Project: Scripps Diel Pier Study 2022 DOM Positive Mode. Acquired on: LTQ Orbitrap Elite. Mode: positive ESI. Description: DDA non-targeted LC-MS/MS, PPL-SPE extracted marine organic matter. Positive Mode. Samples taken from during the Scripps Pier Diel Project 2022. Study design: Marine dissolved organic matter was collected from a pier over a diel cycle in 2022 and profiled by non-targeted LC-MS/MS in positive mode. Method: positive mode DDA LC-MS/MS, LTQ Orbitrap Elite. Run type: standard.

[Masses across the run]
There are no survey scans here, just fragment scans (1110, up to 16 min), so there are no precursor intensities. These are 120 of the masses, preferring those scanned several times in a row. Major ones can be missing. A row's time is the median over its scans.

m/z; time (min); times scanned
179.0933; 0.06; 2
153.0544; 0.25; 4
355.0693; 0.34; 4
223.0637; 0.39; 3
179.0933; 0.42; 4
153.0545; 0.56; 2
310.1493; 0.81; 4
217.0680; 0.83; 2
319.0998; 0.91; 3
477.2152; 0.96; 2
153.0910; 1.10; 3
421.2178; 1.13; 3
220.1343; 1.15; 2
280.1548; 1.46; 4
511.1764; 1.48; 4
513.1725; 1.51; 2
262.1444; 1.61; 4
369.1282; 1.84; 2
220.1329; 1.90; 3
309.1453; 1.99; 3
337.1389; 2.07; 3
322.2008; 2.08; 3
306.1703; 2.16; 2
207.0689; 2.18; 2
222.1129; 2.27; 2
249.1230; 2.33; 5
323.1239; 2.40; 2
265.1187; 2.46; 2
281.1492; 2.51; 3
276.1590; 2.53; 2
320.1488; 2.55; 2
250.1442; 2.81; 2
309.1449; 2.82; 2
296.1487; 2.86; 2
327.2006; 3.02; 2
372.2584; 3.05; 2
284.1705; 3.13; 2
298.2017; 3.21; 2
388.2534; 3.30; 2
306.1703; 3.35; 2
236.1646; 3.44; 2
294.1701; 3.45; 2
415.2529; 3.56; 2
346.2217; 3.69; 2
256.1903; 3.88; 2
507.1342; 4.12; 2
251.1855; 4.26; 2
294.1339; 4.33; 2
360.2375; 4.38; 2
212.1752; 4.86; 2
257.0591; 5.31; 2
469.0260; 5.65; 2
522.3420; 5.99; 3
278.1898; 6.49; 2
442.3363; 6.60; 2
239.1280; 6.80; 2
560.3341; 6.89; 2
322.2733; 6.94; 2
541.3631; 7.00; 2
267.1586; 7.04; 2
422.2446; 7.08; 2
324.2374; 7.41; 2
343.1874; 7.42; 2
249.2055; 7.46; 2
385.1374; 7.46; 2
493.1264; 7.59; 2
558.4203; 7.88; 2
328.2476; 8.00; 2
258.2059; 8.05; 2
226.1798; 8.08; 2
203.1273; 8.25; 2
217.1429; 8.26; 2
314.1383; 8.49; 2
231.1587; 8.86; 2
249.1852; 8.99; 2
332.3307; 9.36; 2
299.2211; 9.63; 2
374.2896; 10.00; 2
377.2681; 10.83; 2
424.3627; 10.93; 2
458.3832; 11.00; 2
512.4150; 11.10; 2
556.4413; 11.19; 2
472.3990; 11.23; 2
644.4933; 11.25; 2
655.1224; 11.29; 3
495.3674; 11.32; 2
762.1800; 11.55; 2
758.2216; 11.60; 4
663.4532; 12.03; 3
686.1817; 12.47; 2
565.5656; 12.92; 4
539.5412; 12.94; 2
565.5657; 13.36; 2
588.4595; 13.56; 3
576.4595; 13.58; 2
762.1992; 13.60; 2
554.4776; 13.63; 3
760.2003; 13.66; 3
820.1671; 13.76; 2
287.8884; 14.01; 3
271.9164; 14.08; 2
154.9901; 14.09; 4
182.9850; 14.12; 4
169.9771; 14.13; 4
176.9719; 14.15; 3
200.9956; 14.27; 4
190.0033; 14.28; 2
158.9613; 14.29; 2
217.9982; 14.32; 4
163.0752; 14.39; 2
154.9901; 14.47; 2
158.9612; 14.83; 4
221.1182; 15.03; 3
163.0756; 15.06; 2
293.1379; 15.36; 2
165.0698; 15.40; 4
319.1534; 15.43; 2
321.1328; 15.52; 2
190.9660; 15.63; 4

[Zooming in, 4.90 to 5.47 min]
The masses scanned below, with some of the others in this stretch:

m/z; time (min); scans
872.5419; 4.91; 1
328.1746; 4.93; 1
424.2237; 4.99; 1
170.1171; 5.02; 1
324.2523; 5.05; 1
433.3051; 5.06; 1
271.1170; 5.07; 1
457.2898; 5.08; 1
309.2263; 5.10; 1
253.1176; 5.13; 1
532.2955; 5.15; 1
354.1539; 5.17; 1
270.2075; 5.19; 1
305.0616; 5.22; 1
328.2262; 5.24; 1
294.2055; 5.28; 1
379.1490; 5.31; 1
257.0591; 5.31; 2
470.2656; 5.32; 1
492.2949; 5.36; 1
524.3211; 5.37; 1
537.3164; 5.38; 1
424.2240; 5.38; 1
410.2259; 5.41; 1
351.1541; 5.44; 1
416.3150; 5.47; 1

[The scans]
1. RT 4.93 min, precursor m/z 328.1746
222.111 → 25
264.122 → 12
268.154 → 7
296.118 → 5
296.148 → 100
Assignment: Ion C16H26NO6+, likely [M+H]+ of C16H25NO6; structure open.
Peak formulas, by exact mass: m/z 222.111 C12H16NO3+; m/z 264.122 C14H18NO4+; m/z 268.154 C14H22NO4+ (loss of C2H4O2); m/z 296.148 C15H22NO5+ (loss of CH4O)

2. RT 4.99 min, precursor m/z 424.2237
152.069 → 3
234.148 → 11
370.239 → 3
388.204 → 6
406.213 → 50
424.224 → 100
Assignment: Ion C23H35ClNO4+, likely [M+H]+ of C23H34ClNO4; structure open.
Peak formulas, by exact mass: m/z 152.069 C8H10NO2+; m/z 234.148 C14H20NO2+; m/z 406.213 C23H33ClNO3+ (loss of H2O); m/z 424.224 precursor

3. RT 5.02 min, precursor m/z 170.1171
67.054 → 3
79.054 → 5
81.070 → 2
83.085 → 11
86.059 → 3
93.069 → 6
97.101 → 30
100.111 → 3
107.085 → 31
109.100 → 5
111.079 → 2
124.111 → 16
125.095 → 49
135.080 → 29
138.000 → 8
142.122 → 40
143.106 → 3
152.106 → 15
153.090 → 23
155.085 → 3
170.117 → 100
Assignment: Composition C9H16NO2+; not identified further.
Peak formulas, by exact mass: m/z 67.054 C5H7+; m/z 79.054 C6H7+ (loss of C3H9NO2); m/z 81.070 C6H9+ (loss of C3H7NO2); m/z 83.085 C6H11+ (loss of C3H5NO2); m/z 86.059 C4H8NO+ (loss of C5H8O); m/z 93.069 C7H9+ (loss of C2H7NO2); m/z 97.101 C7H13+ (loss of C2H3NO2); m/z 100.111 C6H14N+ (loss of C3H2O2); m/z 107.085 C8H11+ (loss of CH5NO2); m/z 109.100 C8H13+ (loss of CH3NO2); m/z 111.079 C7H11O+ (loss of C2H5NO); m/z 124.111 C8H14N+ (loss of CH2O2); m/z 125.095 C8H13O+ (loss of CH3NO); m/z 135.080 C9H11O+ (loss of H2O + NH3); m/z 142.122 C8H16NO+ (loss of CO); m/z 143.106 C8H15O2+ (loss of HCN); m/z 152.106 C9H14NO+ (loss of H2O); m/z 153.090 C9H13O2+ (loss of NH3); m/z 170.117 precursor

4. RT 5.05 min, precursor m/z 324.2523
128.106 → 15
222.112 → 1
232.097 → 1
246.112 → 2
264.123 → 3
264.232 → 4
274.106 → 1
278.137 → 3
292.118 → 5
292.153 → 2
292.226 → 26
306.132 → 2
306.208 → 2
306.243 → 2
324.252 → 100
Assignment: Composition C19H34NO3+; not identified further. This scan alone may not settle the call.
Peak formulas, by exact mass: m/z 128.106 C7H14NO+; m/z 292.226 C18H30NO2+ (loss of CH4O); m/z 324.252 precursor

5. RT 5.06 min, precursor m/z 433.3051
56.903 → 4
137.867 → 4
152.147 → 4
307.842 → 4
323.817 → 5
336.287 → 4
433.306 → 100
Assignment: Composition C25H41N2O4+; not identified further. This scan alone may not settle the call.

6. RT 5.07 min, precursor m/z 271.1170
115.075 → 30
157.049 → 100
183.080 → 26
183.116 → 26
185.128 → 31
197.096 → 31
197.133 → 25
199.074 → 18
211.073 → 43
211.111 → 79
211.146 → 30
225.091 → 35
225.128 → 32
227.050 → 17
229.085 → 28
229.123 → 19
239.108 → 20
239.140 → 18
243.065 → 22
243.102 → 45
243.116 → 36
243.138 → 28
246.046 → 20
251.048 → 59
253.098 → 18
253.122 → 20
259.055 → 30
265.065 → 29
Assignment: Low-mass fragments fit 115.075 C6H11O2+.

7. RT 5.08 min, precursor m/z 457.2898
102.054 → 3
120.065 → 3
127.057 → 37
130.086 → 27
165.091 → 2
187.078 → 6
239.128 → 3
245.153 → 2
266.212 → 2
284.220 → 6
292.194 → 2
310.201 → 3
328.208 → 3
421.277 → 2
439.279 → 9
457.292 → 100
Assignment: Neutral losses: H2O to 439.279. Low-mass fragments fit 165.091 C10H13O2+, 130.086 C6H12NO2+, 120.065 C4H10NO3+, 102.054 C4H8NO2+.

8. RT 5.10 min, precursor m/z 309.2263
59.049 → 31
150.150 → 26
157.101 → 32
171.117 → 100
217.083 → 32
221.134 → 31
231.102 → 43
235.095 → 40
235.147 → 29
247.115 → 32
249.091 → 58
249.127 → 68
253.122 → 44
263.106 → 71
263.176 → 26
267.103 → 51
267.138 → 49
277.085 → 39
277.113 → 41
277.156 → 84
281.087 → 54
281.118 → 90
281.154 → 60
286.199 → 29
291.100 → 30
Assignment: Composition C15H33O6+; not identified further. This scan alone may not settle the call.

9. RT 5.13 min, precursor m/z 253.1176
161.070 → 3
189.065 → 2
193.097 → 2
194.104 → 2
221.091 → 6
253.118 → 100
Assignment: Ion C12H17N2O4+, likely [M+H]+ of C12H16N2O4; structure open. Likely class: Benzene and substituted derivatives.
Candidates for C12H16N2O4 [M+H]+, with the chance of each: 11% COC(=O)Nc1cc(C)c(NC(=O)OC)cc1C (in silico); 7% methyl 3-[5-(3-methoxy-3-oxopropyl)pyrazin-2-yl]propanoate, COC(=O)CCc1cnc(CCC(=O)OC)cn1; 3% COC(=O)CCc1cnc(CCC(=O)OC)nc1; 79% none of these
Peak formulas, by exact mass: m/z 161.070 C9H9N2O+ (loss of C3H8O3); m/z 189.065 C10H9N2O2+; m/z 193.097 C10H13N2O2+ (loss of C2H4O2); m/z 194.104 C10H14N2O2+•; m/z 221.091 C11H13N2O3+ (loss of CH4O); m/z 253.118 precursor

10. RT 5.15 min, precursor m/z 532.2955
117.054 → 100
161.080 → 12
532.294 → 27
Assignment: [M+NH4]+ of C22H42O13, probably COC(=O)COCCOCCOCCOCCOCCOCCOCCOCCOCC(=O)OC. Likely class: Carboxylic acids and derivatives.
Candidates for C22H42O13 [M+NH4]+, with the chance of each: 74% COC(=O)COCCOCCOCCOCCOCCOCCOCCOCCOCC(=O)OC; 3% O=C(O)CCOCCOCCOCCOCCOCCOCCOCCOCCOCCC(=O)O; 23% none of these
Peak formulas, by exact mass: m/z 117.054 C5H9O3+; m/z 161.080 C7H13O4+; m/z 532.294 precursor

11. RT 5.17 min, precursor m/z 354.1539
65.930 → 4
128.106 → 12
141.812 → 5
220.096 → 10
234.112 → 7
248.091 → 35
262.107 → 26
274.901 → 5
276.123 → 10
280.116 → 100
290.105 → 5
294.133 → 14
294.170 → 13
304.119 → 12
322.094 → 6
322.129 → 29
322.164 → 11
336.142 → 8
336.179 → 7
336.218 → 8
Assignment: Ion C17H24NO7+, likely [M+H]+ of C17H23NO7; structure open.
Peak formulas, by exact mass: m/z 128.106 C7H14NO+; m/z 220.096 C12H14NO3+; m/z 234.112 C13H16NO3+; m/z 248.091 C13H14NO4+; m/z 262.107 C14H16NO4+ (loss of C3H8O3); m/z 276.123 C15H18NO4+ (loss of C2H6O3); m/z 280.116 C14H18NO5+ (loss of C3H6O2); m/z 294.133 C15H20NO5+ (loss of C2H4O2); m/z 336.142 C17H22NO6+ (loss of H2O)

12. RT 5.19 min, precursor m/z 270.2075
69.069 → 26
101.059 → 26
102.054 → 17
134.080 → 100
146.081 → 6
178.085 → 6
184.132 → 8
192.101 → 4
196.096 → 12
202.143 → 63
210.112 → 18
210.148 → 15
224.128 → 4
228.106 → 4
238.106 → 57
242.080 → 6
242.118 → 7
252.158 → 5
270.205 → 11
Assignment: Composition C15H28NO3+; not identified further.
Peak formulas, by exact mass: m/z 69.069 C5H9+; m/z 101.059 C5H9O2+; m/z 102.054 C4H8NO2+; m/z 134.080 C5H12NO3+; m/z 146.081 C6H12NO3+; m/z 184.132 C10H18NO2+ (loss of C5H10O); m/z 202.143 C10H20NO3+ (loss of C5H8); m/z 210.148 C12H20NO2+ (loss of C3H8O); m/z 270.205 precursor

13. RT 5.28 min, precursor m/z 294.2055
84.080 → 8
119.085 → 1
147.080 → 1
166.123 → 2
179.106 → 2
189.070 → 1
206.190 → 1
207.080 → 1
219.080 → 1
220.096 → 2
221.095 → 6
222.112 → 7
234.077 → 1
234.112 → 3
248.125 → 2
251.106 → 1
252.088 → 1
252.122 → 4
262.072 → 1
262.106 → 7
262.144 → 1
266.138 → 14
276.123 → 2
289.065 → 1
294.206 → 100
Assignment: Tentative composition C17H28NO3+.

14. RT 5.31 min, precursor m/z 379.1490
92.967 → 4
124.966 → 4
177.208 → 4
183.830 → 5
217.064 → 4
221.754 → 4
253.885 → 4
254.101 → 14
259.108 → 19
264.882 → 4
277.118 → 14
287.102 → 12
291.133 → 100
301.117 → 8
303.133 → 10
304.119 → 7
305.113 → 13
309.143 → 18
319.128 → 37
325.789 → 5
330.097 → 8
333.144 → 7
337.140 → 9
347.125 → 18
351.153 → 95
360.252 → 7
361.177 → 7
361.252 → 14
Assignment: Neutral losses: CO to 351.153, C2H4O2 to 319.128. Tentative formulas, best first: C18H23N2O7+ 0.88. Top candidate: [M+H]+ of C18H22N2O7. If C18H23N2O7+: fragment formulas: 351.153 C17H23N2O6+, 333.144 C17H21N2O5+, 330.097 C17H16NO6+, 319.128 C16H19N2O5+, 309.143 C15H21N2O5+, 305.113 C15H17N2O5+, 303.133 C16H19N2O4+, 301.117 C16H17N2O4+, 291.133 C15H19N2O4+, 287.102 C15H15N2O4+, 277.118 C14H17N2O4+, 254.101 C12H16NO5+, 217.064 C16H9O+.

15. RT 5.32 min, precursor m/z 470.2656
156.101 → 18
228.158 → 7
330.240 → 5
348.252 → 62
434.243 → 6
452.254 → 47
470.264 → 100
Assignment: Formula C24H40NO6P ([M+H]+), rings plus double bonds: 6. No structure assigned.
Peak formulas, by exact mass: m/z 156.101 C8H14NO2+; m/z 228.158 C12H22NO3+; m/z 330.240 C21H32NO2+; m/z 348.252 C21H34NO3+; m/z 434.243 C24H37NO4P+ (loss of 2 H2O); m/z 452.254 C24H39NO5P+ (loss of H2O); m/z 470.264 precursor

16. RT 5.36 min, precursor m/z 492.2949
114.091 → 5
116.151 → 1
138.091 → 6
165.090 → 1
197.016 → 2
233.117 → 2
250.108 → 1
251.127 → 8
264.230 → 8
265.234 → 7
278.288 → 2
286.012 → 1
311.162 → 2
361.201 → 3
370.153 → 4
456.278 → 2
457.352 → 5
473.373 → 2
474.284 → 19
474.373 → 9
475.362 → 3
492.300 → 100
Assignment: Tentative composition C27H42NO7+.
Peak formulas, by exact mass: m/z 114.091 C6H12NO+; m/z 138.091 C8H12NO+; m/z 165.090 C10H13O2+; m/z 251.127 C14H19O4+; m/z 264.230 C17H30NO+; m/z 361.201 C21H29O5+; m/z 474.284 C27H40NO6+ (loss of H2O)

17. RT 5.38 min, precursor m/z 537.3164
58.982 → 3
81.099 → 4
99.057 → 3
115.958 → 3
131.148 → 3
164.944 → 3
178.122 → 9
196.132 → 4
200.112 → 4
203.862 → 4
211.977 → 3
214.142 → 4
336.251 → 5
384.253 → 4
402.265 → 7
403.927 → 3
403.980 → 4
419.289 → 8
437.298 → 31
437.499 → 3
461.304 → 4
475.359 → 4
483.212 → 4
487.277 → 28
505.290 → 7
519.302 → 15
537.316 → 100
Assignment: Tentative composition C28H45N2O8+.
Peak formulas, by exact mass: m/z 178.122 C11H16NO+; m/z 196.132 C11H18NO2+; m/z 214.142 C11H20NO3+; m/z 336.251 C20H34NO3+; m/z 384.253 C24H34NO3+; m/z 402.265 C27H34N2O+•; m/z 419.289 C24H39N2O4+; m/z 437.298 C24H41N2O5+; m/z 487.277 C27H39N2O6+; m/z 505.290 C27H41N2O7+ (loss of CH4O); m/z 519.302 C28H43N2O7+ (loss of H2O); m/z 537.316 precursor

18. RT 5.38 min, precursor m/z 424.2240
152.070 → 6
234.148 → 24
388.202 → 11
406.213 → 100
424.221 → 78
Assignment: Ion C23H35ClNO4+, likely [M+H]+ of C23H34ClNO4; structure open.
Peak formulas, by exact mass: m/z 152.070 C8H10NO2+; m/z 234.148 C14H20NO2+; m/z 388.202 C23H31ClNO2+ (loss of 2 H2O); m/z 406.213 C23H33ClNO3+ (loss of H2O); m/z 424.221 precursor

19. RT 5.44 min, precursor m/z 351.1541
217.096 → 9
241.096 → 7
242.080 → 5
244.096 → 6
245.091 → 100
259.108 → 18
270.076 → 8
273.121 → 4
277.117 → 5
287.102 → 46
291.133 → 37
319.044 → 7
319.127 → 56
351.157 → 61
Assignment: Neutral losses: CH4O to 319.127, C2H4O2 to 291.133. Tentative formulas, best first: C17H23N2O6+ 0.63. Top candidate: [M+H]+ of C17H22N2O6. If C17H23N2O6+: assigned ions: 319.127 C16H19N2O5+, 291.133 C15H19N2O4+, 287.102 C15H15N2O4+, 277.117 C14H17N2O4+, 273.121 C15H17N2O3+, 270.076 C15H12NO4+, 259.108 C14H15N2O3+, 245.091 C13H13N2O3+, 244.096 C14H14NO3+, 242.080 C14H12NO3+, 241.096 C14H13N2O2+, 217.096 C12H13N2O2+.

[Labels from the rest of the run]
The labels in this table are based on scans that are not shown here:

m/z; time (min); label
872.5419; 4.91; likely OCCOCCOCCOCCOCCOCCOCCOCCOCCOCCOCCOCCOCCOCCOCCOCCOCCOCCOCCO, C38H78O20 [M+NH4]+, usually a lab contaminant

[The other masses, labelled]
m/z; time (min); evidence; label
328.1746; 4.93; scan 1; probably C16H25NO6 [M+H]+
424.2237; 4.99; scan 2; probably C23H34ClNO4 [M+H]+
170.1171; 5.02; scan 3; C9H16NO2+
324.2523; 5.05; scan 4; probably C19H34NO3+
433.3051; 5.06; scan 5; probably C25H41N2O4+
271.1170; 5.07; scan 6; not assigned
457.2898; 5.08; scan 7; not assigned
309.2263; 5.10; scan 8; probably C15H33O6+
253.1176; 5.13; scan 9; probably C12H16N2O4 [M+H]+
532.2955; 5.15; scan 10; likely COC(=O)COCCOCCOCCOCCOCCOCCOCCOCCOCC(=O)OC, C22H42O13 [M+NH4]+, usually a lab contaminant
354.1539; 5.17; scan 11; probably C17H23NO7 [M+H]+
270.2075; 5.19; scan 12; C15H28NO3+
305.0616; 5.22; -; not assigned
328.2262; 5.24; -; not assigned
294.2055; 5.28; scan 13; tentatively C17H28NO3+
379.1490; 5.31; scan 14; not assigned
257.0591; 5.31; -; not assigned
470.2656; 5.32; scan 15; probably C24H40NO6P [M+H]+
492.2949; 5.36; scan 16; tentatively C27H42NO7+
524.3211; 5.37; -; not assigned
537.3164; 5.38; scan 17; tentatively C28H45N2O8+
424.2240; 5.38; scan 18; probably C23H34ClNO4 [M+H]+
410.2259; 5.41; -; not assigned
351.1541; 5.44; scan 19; not assigned
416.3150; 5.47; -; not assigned